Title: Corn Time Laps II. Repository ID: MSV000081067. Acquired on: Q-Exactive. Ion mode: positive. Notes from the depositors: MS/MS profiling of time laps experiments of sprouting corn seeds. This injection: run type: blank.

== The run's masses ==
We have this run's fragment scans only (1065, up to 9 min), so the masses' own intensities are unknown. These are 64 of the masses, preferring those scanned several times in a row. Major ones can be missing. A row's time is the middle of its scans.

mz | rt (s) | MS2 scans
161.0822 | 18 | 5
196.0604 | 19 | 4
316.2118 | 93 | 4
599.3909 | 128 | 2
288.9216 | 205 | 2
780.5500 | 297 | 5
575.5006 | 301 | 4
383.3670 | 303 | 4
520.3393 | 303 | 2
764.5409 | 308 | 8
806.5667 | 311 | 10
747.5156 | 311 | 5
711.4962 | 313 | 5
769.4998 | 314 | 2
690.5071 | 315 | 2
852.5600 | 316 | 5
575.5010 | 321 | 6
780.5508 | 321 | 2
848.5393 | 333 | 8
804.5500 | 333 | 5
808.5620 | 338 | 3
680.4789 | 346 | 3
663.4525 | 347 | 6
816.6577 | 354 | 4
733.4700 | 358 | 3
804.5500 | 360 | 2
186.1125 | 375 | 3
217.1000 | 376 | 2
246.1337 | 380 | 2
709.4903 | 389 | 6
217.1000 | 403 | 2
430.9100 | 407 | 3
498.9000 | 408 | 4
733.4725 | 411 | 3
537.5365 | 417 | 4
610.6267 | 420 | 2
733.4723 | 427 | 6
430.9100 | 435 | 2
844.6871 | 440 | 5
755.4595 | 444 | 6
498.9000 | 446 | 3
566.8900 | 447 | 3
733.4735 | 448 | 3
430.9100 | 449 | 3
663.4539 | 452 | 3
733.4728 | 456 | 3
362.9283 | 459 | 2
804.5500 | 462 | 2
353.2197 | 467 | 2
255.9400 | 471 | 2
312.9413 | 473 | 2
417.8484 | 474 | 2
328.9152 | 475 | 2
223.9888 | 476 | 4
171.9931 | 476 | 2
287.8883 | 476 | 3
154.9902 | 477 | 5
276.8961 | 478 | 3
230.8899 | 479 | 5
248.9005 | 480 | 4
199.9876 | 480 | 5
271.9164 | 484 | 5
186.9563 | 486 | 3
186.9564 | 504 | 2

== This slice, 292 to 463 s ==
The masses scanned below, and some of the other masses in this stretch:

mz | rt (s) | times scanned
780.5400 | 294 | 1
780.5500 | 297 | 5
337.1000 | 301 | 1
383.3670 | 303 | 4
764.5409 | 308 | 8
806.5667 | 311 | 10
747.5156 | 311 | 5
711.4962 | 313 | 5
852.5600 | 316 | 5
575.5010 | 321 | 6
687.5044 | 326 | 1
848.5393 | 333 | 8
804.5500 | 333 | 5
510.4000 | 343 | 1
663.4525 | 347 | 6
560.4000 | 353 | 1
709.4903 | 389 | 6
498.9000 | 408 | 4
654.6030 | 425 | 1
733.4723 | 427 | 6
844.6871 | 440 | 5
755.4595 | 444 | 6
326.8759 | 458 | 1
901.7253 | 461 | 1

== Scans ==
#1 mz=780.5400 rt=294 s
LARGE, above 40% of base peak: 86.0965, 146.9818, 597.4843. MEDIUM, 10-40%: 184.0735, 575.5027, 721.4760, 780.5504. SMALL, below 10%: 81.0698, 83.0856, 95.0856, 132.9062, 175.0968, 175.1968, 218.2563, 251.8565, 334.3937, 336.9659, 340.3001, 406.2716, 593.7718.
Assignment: Low-mass fragments fit 86.0965 C5H12N+, 81.0698 C6H9+.

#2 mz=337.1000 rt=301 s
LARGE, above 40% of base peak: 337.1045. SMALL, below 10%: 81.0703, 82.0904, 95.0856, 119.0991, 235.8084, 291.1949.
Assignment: Low-mass fragments fit 95.0856 C7H11+, 81.0703 C6H9+.

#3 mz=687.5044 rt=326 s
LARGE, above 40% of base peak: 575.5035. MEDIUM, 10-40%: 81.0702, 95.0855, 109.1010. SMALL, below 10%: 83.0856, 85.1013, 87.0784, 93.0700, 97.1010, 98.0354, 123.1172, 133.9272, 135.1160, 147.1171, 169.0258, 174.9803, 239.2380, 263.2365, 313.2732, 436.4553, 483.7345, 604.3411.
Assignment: Formula candidates: C38H71O10+ 0.61; C37H72N2O7P+ 0.10. If right, neutral C38H70O10, [M+H]+. Assuming C38H71O10+: peaks explained: 575.5035 C37H67O4+, 123.1172 C9H15+, 109.1010 C8H13+, 95.0855 C7H11+, 85.1013 C6H13+, 83.0856 C6H11+, 81.0702 C6H9+.

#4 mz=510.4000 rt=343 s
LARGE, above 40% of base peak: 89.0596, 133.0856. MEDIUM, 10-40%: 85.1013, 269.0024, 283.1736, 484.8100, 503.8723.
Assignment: C26H56NO8+; most likely C26H52O8 as [M+NH4]+. No structure assigned.
Fragment ions: 85.1013: C6H13+; 89.0596: C4H9O2+; 133.0856: C6H13O3+; 283.1736: C12H27O7+

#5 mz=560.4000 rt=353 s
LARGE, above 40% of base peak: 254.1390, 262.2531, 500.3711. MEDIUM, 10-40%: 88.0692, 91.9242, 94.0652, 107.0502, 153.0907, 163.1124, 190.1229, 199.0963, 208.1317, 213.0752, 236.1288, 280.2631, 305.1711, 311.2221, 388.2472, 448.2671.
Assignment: Low-mass fragments fit 163.1124 C11H15O+, 94.0652 C6H8N+.

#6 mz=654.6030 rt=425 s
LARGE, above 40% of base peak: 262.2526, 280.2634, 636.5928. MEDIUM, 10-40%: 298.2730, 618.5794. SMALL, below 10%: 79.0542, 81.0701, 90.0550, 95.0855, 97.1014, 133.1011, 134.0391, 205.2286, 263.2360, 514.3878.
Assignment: Tentatively the lipid Cer 40:1;O4 (C40H79NO5, [M+H]+).
Fragment ions: 79.0542: C6H7+; 81.0701: C6H9+; 90.0550: C3H8NO2+; 95.0855: C7H11+; 97.1014: C7H13+; 133.1011: C10H13+; 262.2526: C18H32N+; 263.2360: C18H31O+; 280.2634: C18H34NO+; 298.2730: C18H36NO2+; 618.5794: C40H76NO3+ loss of 2 H2O; 636.5928: C40H78NO4+ loss of H2O

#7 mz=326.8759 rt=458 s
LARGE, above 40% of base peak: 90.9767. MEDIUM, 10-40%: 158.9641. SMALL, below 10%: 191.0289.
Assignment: Reads as salt cluster ion (C2H4O4Cl2F3Na3K+).

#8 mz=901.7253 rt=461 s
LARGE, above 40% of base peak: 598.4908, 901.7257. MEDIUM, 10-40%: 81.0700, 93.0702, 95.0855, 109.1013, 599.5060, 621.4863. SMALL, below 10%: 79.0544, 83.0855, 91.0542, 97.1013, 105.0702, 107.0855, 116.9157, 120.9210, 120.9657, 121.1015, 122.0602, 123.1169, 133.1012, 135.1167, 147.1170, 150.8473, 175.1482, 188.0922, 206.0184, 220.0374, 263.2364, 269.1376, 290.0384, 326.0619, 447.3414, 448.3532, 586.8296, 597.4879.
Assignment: Ion formula probably C57H98NaO6+.
Fragment ions: 79.0544: C6H7+; 81.0700: C6H9+; 83.0855: C6H11+; 91.0542: C7H7+; 93.0702: C7H9+; 95.0855: C7H11+; 97.1013: C7H13+; 105.0702: C8H9+; 107.0855: C8H11+; 109.1013: C8H13+; 121.1015: C9H13+; 123.1169: C9H15+; 133.1012: C10H13+; 135.1167: C10H15+; 147.1170: C11H15+; 175.1482: C13H19+; 206.0184: C8H7NaO5+•; 220.0374: C11H8O5+•; 263.2364: C18H31O+; 598.4908: C37H67NaO4+•; 599.5060: C39H67O4+; 901.7257: C57H98NaO6+ precursor

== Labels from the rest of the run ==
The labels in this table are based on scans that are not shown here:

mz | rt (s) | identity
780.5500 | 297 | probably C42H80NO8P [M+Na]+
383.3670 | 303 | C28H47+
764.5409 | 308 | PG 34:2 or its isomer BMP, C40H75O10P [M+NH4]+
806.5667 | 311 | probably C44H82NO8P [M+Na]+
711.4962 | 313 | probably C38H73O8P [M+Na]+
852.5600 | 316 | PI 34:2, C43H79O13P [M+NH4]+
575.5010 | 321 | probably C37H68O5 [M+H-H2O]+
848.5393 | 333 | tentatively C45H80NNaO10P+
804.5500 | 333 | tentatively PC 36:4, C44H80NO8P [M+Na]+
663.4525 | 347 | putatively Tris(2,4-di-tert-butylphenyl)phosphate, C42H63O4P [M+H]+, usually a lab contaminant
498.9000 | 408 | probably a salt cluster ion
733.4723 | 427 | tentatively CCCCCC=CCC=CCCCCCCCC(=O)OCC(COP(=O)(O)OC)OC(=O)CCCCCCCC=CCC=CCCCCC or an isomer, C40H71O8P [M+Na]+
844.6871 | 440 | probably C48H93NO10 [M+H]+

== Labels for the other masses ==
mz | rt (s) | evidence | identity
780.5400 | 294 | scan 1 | unlabelled
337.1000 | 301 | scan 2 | unlabelled
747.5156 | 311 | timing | probably [M+H]+ of the molecule that gives 764.5409 (PG 34:2 or its isomer BMP)
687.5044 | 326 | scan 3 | unlabelled
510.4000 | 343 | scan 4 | probably C26H52O8 [M+NH4]+
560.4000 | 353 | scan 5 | unlabelled
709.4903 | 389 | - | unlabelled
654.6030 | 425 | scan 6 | tentatively Cer 40:1;O4, C40H79NO5 [M+H]+
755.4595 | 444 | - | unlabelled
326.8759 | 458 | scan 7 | probably a salt cluster ion
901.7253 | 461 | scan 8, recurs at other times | tentatively C57H98NaO6+ (perhaps background, or a peak's tail)

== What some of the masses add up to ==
- At 308 s, 2 masses probably come from one molecule, PG 34:2 or its isomer BMP (C40H75O10P): 764.5409 [M+NH4]+ and 747.5156 [M+H]+.